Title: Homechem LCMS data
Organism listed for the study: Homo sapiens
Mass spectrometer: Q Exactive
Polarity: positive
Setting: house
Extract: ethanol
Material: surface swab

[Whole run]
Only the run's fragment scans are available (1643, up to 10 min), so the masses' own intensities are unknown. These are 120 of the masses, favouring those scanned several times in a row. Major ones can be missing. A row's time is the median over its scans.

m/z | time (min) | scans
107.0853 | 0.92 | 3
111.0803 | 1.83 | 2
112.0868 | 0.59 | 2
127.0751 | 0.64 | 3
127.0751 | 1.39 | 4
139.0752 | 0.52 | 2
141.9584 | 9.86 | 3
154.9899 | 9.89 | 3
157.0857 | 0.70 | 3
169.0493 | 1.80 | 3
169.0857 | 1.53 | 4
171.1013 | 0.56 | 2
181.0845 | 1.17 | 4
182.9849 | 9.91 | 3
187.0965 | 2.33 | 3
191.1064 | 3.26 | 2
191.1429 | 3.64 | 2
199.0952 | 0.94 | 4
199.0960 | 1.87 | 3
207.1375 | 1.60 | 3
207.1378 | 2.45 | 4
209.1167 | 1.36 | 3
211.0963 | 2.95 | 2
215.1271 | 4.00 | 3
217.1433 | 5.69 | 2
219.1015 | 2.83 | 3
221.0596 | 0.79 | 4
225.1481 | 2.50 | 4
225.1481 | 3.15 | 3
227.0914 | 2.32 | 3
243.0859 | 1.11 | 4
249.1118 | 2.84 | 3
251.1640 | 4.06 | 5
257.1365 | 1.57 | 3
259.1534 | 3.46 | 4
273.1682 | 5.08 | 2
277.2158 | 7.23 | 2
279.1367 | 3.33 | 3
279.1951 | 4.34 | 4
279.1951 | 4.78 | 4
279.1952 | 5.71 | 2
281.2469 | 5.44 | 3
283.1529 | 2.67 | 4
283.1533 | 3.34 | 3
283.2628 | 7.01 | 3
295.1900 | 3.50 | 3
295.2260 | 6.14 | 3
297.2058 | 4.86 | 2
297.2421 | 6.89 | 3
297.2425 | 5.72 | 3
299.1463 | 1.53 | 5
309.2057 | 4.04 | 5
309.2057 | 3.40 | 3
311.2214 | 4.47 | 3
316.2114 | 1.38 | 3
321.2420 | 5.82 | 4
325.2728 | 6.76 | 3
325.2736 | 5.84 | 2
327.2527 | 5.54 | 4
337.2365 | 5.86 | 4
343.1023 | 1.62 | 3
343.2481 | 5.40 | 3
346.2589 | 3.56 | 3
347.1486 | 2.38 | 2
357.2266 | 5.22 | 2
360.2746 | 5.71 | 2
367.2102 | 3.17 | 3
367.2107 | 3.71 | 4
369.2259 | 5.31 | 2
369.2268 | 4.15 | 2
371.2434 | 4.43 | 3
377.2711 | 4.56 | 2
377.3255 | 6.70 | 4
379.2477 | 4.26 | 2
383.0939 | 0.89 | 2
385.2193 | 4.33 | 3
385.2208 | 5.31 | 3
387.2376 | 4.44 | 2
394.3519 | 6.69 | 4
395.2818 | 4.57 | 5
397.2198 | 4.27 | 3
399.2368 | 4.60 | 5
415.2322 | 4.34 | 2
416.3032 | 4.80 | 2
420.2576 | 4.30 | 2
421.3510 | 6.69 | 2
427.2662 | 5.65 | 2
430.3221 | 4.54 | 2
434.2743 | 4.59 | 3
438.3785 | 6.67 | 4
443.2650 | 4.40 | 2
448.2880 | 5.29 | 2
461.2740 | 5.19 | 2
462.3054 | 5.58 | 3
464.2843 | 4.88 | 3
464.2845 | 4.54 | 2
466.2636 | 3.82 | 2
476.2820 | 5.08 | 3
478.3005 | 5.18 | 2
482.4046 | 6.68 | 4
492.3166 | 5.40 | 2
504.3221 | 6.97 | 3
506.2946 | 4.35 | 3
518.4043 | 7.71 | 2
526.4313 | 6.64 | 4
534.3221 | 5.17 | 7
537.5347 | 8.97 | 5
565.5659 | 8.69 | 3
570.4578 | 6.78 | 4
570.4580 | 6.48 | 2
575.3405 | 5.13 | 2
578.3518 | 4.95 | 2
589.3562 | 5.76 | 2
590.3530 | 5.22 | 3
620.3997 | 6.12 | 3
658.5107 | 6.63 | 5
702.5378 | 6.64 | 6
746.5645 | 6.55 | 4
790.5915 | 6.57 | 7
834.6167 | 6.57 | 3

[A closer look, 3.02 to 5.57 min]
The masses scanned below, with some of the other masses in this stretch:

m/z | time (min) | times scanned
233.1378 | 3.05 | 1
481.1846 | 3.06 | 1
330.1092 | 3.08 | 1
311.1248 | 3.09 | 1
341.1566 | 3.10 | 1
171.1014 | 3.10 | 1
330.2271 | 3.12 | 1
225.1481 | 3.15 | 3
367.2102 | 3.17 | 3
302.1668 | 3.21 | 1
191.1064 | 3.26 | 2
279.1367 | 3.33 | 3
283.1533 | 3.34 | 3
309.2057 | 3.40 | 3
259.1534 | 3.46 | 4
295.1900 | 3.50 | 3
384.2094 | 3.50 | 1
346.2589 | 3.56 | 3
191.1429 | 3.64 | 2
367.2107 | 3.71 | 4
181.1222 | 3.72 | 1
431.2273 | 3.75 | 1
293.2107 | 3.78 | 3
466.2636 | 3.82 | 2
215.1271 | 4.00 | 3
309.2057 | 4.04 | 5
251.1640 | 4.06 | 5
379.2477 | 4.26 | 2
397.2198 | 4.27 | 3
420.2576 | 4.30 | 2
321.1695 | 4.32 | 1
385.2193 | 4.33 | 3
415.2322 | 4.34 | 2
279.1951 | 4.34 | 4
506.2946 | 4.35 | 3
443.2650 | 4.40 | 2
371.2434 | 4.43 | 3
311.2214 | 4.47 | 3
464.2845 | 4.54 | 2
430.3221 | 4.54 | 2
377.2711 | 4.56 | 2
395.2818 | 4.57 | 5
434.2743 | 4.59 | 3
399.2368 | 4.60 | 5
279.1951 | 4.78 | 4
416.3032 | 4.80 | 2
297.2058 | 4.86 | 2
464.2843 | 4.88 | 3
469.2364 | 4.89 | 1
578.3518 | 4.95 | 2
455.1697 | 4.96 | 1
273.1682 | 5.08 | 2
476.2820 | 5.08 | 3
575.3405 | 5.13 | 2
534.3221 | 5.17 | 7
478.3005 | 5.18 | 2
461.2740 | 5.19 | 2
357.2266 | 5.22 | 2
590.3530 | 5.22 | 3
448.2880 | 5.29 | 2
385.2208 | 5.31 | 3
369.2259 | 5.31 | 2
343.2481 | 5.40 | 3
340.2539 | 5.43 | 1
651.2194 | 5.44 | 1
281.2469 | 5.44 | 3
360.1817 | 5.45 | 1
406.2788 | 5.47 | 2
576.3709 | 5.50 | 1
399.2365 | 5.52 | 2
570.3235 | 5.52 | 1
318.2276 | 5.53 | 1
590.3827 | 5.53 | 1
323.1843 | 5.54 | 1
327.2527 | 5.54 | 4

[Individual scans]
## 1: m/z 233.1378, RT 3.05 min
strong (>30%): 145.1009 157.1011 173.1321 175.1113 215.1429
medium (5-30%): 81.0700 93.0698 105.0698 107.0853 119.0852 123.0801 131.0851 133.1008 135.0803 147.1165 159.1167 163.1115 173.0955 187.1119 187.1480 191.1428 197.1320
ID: The ion is C11H21O5+. This ion alone may not settle the call.

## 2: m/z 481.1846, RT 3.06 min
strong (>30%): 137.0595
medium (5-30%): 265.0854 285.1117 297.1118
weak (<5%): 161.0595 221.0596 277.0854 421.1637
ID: Tentative composition C27H29O8+. (p = 0.86).
Annotated peaks:
  297.1118 C18H17O4+
  285.1117 C17H17O4+
  265.0854 C17H13O3+
  137.0595 C8H9O2+

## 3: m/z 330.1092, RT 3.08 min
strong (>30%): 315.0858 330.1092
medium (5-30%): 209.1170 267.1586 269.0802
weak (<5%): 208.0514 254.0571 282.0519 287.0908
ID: Reads as metal adduct ion. (p = 0.59)

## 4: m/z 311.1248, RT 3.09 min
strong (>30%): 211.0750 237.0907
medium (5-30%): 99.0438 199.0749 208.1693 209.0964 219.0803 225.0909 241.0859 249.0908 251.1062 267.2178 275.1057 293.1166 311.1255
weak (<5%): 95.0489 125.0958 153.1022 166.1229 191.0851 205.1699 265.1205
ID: Ion C19H19O4+, likely [M+H]+ of C19H18O4; structure open. (p = 0.85).
Structure candidates for C19H18O4 [M+H]+, most likely first:
  O=C1CCc2ccc(O)c(c2)-c2cc(ccc2O)CCC2OC12: 9%
  O=C1C=CC(O)Cc2ccc(O)c(c2)-c2cc(ccc2O)CC1: 7%
  O=C1C=CCCc2ccc(O)c(c2)-c2cc(ccc2O)CC1O: 5%
  O=C1Cc2ccc(O)c(c2)-c2cc(ccc2O)CCCC2OC12: 5%
  something else: 74%
Annotated peaks:
  311.1255 precursor
  293.1166 C19H17O3+ (H2O lost)
  275.1057 C19H15O2+ (2 H2O lost)
  265.1205 C18H17O2+ (CH2O2 lost)
  251.1062 C17H15O2+ (C2H4O2 lost)
  249.0908 C17H13O2+ (C2H6O2 lost)
  241.0859 C15H13O3+ (C4H6O lost)
  237.0907 C16H13O2+ (C3H6O2 lost)
  225.0909 C15H13O2+ (C4H6O2 lost)
  219.0803 C16H11O+ (C3H8O3 lost)
  211.0750 C14H11O2+
  209.0964 C15H13O+
  199.0749 C13H11O2+
  191.0851 C15H11+
  99.0438 C5H7O2+
  95.0489 C6H7O+

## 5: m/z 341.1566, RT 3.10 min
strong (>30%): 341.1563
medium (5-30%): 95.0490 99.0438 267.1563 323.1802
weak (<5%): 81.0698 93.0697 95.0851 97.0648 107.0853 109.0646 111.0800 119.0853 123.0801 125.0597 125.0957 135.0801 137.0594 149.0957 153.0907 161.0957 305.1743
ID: Ion C15H26NaO7+, likely [M+Na]+ of C15H26O7; structure open. This ion alone may not settle the call. (p = 0.88).
Annotated peaks:
  341.1563 precursor
  267.1563 C13H24NaO4+ (C2H2O3 lost)
  161.0957 C11H13O+
  153.0907 C9H13O2+
  149.0957 C10H13O+
  137.0594 C8H9O2+
  125.0597 C7H9O2+
  119.0853 C9H11+
  111.0800 C7H11O+
  109.0646 C7H9O+
  107.0853 C8H11+
  99.0438 C5H7O2+
  97.0648 C6H9O+
  95.0851 C7H11+
  95.0490 C6H7O+
  93.0697 C7H9+
  81.0698 C6H9+

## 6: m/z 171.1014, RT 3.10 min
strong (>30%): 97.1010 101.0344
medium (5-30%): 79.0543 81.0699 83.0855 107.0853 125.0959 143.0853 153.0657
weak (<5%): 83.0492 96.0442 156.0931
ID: The ion is C9H15O3+.

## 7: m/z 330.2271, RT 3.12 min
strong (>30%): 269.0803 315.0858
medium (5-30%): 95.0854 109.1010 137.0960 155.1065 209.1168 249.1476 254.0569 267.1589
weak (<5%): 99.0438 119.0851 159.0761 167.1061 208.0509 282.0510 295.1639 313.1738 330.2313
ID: Tentative composition C17H32NO5+. A better scan would help confirm this. Some main peaks are unassigned, so the spectrum may be mixed.

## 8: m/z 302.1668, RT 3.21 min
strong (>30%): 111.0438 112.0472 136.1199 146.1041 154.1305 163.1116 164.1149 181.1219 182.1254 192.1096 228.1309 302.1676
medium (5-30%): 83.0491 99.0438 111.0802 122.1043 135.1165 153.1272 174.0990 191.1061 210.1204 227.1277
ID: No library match. Formula: undetermined. Precursor loses C6H12O6 to 122.1043. Small ions: 135.1165 C10H15+.

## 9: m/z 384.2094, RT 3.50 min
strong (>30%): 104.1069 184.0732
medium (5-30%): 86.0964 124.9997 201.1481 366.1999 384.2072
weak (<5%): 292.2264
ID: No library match. Formula: undetermined. Small ions: 104.1069 C5H14NO+, 86.0964 C5H12N+. Often a marker: 104.1069 (choline); isomers are possible.

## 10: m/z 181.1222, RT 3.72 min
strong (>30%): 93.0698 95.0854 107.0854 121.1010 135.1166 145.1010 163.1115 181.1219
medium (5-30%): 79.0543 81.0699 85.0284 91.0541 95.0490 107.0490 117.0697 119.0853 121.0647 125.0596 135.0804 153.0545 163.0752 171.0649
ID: Likely Dihydroactinidiolide, CC1(C)CCCC2(C)OC(=O)C=C12 (C11H16O2, [M+H]+). (p = 0.81). Class: Benzofurans.
Structure candidates for C11H16O2 [M+H]+, most likely first:
  Dihydroactinidiolide, CC1(C)CCCC2(C)OC(=O)C=C12: 81%
  something else: 19%
Annotated peaks:
  181.1219 precursor
  163.1115 C11H15O+ (H2O lost)
  145.1010 C11H13+ (2 H2O lost)
  135.1166 C10H15+ (CH2O2 lost)
  125.0596 C7H9O2+ (C4H8 lost)
  121.0647 C8H9O+ (C3H8O lost)
  119.0853 C9H11+ (C2H6O2 lost)
  117.0697 C9H9+
  107.0854 C8H11+ (C3H6O2 lost)
  107.0490 C7H7O+ (C4H10O lost)
  95.0854 C7H11+ (C4H6O2 lost)
  95.0490 C6H7O+ (C5H10O lost)
  93.0698 C7H9+ (C4H8O2 lost)
  91.0541 C7H7+ (C4H10O2 lost)
  85.0284 C4H5O2+ (C7H12 lost)
  81.0699 C6H9+
  79.0543 C6H7+

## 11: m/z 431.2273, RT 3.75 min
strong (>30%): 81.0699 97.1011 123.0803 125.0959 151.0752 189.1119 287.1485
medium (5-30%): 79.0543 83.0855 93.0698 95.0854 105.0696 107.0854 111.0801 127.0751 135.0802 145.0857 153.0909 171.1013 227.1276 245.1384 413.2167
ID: Tentative composition C21H35O9+.
Annotated peaks:
  413.2167 C21H33O8+ (H2O lost)
  287.1485 C14H23O6+
  245.1384 C12H21O5+
  227.1276 C12H19O4+
  189.1119 C9H17O4+
  171.1013 C9H15O3+
  153.0909 C9H13O2+
  151.0752 C9H11O2+
  145.0857 C7H13O3+
  127.0751 C7H11O2+
  111.0801 C7H11O+
  107.0854 C8H11+
  105.0696 C8H9+
  97.1011 C7H13+
  95.0854 C7H11+
  93.0698 C7H9+
  83.0855 C6H11+
  81.0699 C6H9+
  79.0543 C6H7+

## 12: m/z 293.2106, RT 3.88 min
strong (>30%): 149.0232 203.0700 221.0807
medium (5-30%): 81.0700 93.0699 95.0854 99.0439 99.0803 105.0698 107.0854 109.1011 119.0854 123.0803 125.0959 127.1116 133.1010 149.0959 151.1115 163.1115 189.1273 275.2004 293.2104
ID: The ion is C18H29O3+. (p = 1.00).
Annotated peaks:
  293.2104 precursor
  275.2004 C18H27O2+ (H2O lost)
  189.1273 C13H17O+
  163.1115 C11H15O+
  151.1115 C10H15O+
  149.0959 C10H13O+
  133.1010 C10H13+
  127.1116 C8H15O+
  119.0854 C9H11+
  109.1011 C8H13+
  107.0854 C8H11+
  105.0698 C8H9+
  99.0803 C6H11O+
  99.0439 C5H7O2+
  95.0854 C7H11+
  93.0699 C7H9+
  81.0700 C6H9+

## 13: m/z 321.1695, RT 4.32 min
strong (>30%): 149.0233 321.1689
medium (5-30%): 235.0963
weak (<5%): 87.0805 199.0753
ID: Tentative composition C18H25O5+. (p = 0.83).
Structure candidates, most likely first:
  bis(3-hydroxy-2,2-dimethylpropyl) benzene-1,2-dicarboxylate, CC(C)(CO)COC(=O)c1ccccc1C(=O)OCC(C)(C)CO as [M+H-H2O]+: 6%
  O=C1OCCCCCOCCCCCOC(=O)c2ccccc21 as [M+H]+ (in silico): 4%
  something else: 90%
Annotated peaks:
  321.1689 precursor
  235.0963 C13H15O4+ (C5H10O lost)
  149.0233 C8H5O3+

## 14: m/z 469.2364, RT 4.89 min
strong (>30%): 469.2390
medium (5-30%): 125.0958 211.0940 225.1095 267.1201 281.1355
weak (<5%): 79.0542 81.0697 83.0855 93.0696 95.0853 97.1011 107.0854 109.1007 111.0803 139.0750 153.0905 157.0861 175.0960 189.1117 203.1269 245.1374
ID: Tentative composition C22H38NaO9+.
Annotated peaks:
  469.2390 precursor
  281.1355 C13H22NaO5+
  267.1201 C12H20NaO5+
  245.1374 C12H21O5+
  225.1095 C10H18NaO4+
  211.0940 C9H16NaO4+
  203.1269 C10H19O4+
  189.1117 C9H17O4+
  175.0960 C8H15O4+
  157.0861 C8H13O3+
  153.0905 C9H13O2+
  139.0750 C8H11O2+
  111.0803 C7H11O+
  109.1007 C8H13+
  107.0854 C8H11+
  97.1011 C7H13+
  95.0853 C7H11+
  93.0696 C7H9+
  83.0855 C6H11+
  81.0697 C6H9+
  79.0542 C6H7+

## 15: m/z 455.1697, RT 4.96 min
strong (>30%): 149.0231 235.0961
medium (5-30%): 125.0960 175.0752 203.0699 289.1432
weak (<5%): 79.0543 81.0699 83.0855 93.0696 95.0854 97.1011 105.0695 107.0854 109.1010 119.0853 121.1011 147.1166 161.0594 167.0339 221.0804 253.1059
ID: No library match. Tentative formulas, best first: C25H27O8+ 0.76. If C25H27O8+: fragments: 289.1432 C17H21O4+, 235.0961 C13H15O4+, 203.0699 C12H11O3+, 175.0752 C11H11O2+, 149.0231 C8H5O3+, 109.1010 C8H13+, 93.0696 C7H9+.

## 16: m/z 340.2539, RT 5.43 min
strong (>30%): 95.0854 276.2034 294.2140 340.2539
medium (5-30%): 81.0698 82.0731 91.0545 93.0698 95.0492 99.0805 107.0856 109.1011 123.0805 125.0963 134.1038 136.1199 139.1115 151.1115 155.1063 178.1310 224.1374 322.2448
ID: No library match. Formula: undetermined. Precursor loses H2O to 322.2448. Small ions: 109.1011 C8H13+, 107.0856 C8H11+, 99.0805 C6H11O+, 95.0854 C7H11+, 95.0492 C6H7O+, 93.0698 C7H9+, 91.0545 C7H7+, 81.0698 C6H9+.

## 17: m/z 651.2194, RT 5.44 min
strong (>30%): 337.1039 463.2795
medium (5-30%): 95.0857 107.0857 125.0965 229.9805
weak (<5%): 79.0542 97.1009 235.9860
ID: Tentative composition C36H36NaO10+. (p = 0.72).
Annotated peaks:
  337.1039 C18H18NaO5+
  107.0857 C8H11+
  97.1009 C7H13+
  95.0857 C7H11+
  79.0542 C6H7+

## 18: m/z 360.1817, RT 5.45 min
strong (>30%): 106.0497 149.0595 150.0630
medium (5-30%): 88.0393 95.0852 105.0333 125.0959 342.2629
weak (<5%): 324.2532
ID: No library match. Formula: undetermined. Small ions: 106.0497 C3H8NO3+, 95.0852 C7H11+, 88.0393 C3H6NO2+.

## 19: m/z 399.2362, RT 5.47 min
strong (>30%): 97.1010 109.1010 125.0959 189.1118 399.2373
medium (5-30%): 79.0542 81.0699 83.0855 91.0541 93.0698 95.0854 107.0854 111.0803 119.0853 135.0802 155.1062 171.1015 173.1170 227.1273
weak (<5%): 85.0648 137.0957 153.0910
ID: Ion C21H35O7+, likely [M+H]+ of C21H34O7; structure open. (p = 0.74).
Annotated peaks:
  399.2373 precursor
  227.1273 C12H19O4+
  189.1118 C9H17O4+
  173.1170 C9H17O3+
  171.1015 C9H15O3+
  155.1062 C9H15O2+
  153.0910 C9H13O2+
  137.0957 C9H13O+
  119.0853 C9H11+
  111.0803 C7H11O+
  109.1010 C8H13+
  107.0854 C8H11+
  97.1010 C7H13+
  95.0854 C7H11+
  93.0698 C7H9+
  91.0541 C7H7+
  83.0855 C6H11+
  81.0699 C6H9+
  79.0542 C6H7+

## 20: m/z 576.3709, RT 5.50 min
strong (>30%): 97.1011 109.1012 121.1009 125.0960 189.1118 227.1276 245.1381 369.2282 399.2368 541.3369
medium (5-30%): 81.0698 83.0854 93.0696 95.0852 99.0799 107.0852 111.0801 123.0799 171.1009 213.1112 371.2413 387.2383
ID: Tentative composition C29H54NO10+.
Annotated peaks:
  541.3369 C29H49O9+ (H2O + NH3 lost)
  399.2368 C21H35O7+
  387.2383 C20H35O7+
  371.2413 C20H35O6+
  369.2282 C20H33O6+
  245.1381 C12H21O5+
  227.1276 C12H19O4+
  213.1112 C11H17O4+
  189.1118 C9H17O4+
  171.1009 C9H15O3+
  111.0801 C7H11O+
  109.1012 C8H13+
  107.0852 C8H11+
  99.0799 C6H11O+
  97.1011 C7H13+
  95.0852 C7H11+
  93.0696 C7H9+
  83.0854 C6H11+
  81.0698 C6H9+

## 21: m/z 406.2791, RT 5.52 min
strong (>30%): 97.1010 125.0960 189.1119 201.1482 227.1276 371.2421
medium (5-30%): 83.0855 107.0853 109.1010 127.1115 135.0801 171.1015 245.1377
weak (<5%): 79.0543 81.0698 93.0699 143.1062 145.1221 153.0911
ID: Tentative composition C20H40NO7+.
Annotated peaks:
  371.2421 C20H35O6+ (H2O + NH3 lost)
  245.1377 C12H21O5+
  201.1482 C11H21O3+
  189.1119 C9H17O4+
  171.1015 C9H15O3+
  153.0911 C9H13O2+
  127.1115 C8H15O+
  109.1010 C8H13+
  107.0853 C8H11+
  97.1010 C7H13+
  93.0699 C7H9+
  83.0855 C6H11+
  81.0698 C6H9+

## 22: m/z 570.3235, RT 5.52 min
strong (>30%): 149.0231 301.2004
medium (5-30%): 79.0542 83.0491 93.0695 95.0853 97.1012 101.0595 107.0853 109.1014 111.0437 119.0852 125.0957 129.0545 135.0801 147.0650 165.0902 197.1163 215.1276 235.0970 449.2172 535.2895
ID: Tentative composition C24H53NNaO10S+. This ion alone may not settle the call. (p = 0.56).
Annotated peaks:
  301.2004 C16H29O5+
  235.0970 C13H15O4+
  215.1276 C11H19O4+
  197.1163 C11H17O3+
  165.0902 C10H13O2+
  149.0231 C8H5O3+
  147.0650 C6H11O4+
  129.0545 C6H9O3+
  119.0852 C9H11+
  111.0437 C6H7O2+
  109.1014 C8H13+
  107.0853 C8H11+
  101.0595 C5H9O2+
  97.1012 C7H13+
  95.0853 C7H11+
  93.0695 C7H9+
  83.0491 C5H7O+
  79.0542 C6H7+

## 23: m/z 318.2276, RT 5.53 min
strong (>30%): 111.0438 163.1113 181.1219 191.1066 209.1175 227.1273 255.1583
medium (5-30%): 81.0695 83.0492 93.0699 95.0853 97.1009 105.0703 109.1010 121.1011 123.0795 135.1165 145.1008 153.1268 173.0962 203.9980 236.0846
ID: Ion C16H32NO5+, likely [M+NH4]+ of C16H28O5; structure open. Some main peaks are unassigned, so the spectrum may be mixed.

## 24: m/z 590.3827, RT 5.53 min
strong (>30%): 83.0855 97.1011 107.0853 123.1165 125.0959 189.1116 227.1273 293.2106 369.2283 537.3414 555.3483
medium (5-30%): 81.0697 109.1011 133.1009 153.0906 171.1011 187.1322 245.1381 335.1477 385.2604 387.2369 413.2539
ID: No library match. Tentative formulas, best first: C37H52NO5+ 0.44. Precursor loses H2O + NH3 to 555.3483. Small ions: 133.1009 C10H13+, 123.1165 C9H15+, 109.1011 C8H13+, 107.0853 C8H11+, 97.1011 C7H13+, 83.0855 C6H11+, 81.0697 C6H9+.

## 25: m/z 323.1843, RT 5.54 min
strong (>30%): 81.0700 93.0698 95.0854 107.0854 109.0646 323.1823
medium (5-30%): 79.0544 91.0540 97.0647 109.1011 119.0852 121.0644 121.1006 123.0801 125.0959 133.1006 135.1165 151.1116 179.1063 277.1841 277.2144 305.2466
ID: Comes out with scan 23, and together they fit one molecule, C16H28O5, as [M+NH4]+ there and [M+Na]+ here. Without that clue: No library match. Tentative formulas, best first: C18H27O5+ 0.40. Small ions: 135.1165 C10H15+, 133.1006 C10H13+, 119.0852 C9H11+, 109.1011 C8H13+, 107.0854 C8H11+, 95.0854 C7H11+, 93.0698 C7H9+, 91.0540 C7H7+, 81.0700 C6H9+, 79.0544 C6H7+. Often a marker: 91.0540 (benzyl or tropylium); isomers are possible.

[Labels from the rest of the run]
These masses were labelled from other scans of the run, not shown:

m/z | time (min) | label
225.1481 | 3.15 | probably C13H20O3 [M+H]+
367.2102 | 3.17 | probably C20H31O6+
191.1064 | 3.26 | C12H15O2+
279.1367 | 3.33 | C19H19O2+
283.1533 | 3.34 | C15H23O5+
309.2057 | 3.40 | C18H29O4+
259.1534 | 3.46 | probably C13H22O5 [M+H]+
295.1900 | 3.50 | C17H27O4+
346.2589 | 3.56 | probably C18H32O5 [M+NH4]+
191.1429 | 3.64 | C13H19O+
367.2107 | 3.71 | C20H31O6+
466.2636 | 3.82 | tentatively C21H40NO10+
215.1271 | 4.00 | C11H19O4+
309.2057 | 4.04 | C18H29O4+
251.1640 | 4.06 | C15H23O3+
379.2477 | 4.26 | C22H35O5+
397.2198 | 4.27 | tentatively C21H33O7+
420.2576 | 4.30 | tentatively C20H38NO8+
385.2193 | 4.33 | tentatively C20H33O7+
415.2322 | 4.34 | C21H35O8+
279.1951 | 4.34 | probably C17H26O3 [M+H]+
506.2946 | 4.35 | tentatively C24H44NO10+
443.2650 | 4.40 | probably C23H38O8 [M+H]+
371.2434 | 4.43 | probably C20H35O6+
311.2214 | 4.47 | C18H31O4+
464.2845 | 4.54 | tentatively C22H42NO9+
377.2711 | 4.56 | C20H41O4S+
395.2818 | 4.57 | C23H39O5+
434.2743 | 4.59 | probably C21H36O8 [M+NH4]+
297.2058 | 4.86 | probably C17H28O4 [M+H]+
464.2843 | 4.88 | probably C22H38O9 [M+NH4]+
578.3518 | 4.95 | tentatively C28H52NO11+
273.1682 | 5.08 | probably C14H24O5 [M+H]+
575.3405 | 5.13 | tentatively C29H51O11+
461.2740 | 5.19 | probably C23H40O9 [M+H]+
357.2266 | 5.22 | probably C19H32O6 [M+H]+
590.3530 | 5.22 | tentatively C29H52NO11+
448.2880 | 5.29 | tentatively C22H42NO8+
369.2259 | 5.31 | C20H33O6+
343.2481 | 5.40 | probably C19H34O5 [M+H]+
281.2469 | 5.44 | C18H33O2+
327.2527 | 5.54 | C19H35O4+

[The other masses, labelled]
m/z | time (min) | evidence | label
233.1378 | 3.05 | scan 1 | probably C11H21O5+
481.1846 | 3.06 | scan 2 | tentatively C27H29O8+
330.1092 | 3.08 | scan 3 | probably a metal adduct ion
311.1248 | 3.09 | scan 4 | probably C19H18O4 [M+H]+
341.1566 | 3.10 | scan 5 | probably C15H26O7 [M+Na]+
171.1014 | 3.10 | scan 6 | probably C9H15O3+
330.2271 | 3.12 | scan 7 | tentatively C17H32NO5+ (the spectrum may be mixed)
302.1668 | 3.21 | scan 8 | no label
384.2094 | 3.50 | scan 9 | no label
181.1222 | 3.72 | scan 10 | likely Dihydroactinidiolide, C11H16O2 [M+H]+
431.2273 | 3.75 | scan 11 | tentatively C21H35O9+
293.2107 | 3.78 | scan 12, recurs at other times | C18H29O3+ (perhaps background, or a peak's tail)
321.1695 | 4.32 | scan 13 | tentatively C18H25O5+
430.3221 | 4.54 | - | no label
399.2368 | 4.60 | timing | probably [M+H-H2O]+ of the molecule that gives 434.2743 (C21H36O8)
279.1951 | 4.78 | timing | probably [M+H-H2O]+ of the molecule that gives 297.2058 (C17H28O4)
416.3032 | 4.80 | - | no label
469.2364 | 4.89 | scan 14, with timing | probably [M+Na]+ of the molecule that gives 464.2843 (C22H38O9)
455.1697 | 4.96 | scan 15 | no label
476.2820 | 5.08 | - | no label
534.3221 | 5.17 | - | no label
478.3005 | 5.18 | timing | probably [M+NH4]+ of the molecule that gives 461.2740 (C23H40O9)
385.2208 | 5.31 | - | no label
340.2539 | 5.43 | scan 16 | no label
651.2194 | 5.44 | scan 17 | tentatively C36H36NaO10+
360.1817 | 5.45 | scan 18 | no label
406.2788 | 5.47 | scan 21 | tentatively C20H40NO7+
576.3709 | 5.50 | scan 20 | tentatively C29H54NO10+
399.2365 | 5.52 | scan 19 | probably C21H34O7 [M+H]+
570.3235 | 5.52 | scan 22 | tentatively C24H53NNaO10S+
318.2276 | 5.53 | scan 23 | probably C16H28O5 [M+NH4]+ (the spectrum may be mixed)
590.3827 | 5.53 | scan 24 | no label
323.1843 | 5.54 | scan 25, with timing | probably [M+Na]+ of the molecule that gives 318.2276 (C16H28O5)

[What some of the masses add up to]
- At 4.59 min, 2 masses probably come from one molecule, C21H36O8: 434.2743 [M+NH4]+ and 399.2368 [M+H-H2O]+.
- At 4.86 min, 2 masses probably come from one molecule, C17H28O4: 297.2058 [M+H]+ and 279.1951 [M+H-H2O]+.
- At 4.88 min, 2 masses probably come from one molecule, C22H38O9: 464.2843 [M+NH4]+ and 469.2364 [M+Na]+.
- At 5.19 min, 2 masses probably come from one molecule, C23H40O9: 461.2740 [M+H]+ and 478.3005 [M+NH4]+.
- At 5.53 min, 2 masses probably come from one molecule, C16H28O5: 318.2276 [M+NH4]+ and 323.1843 [M+Na]+.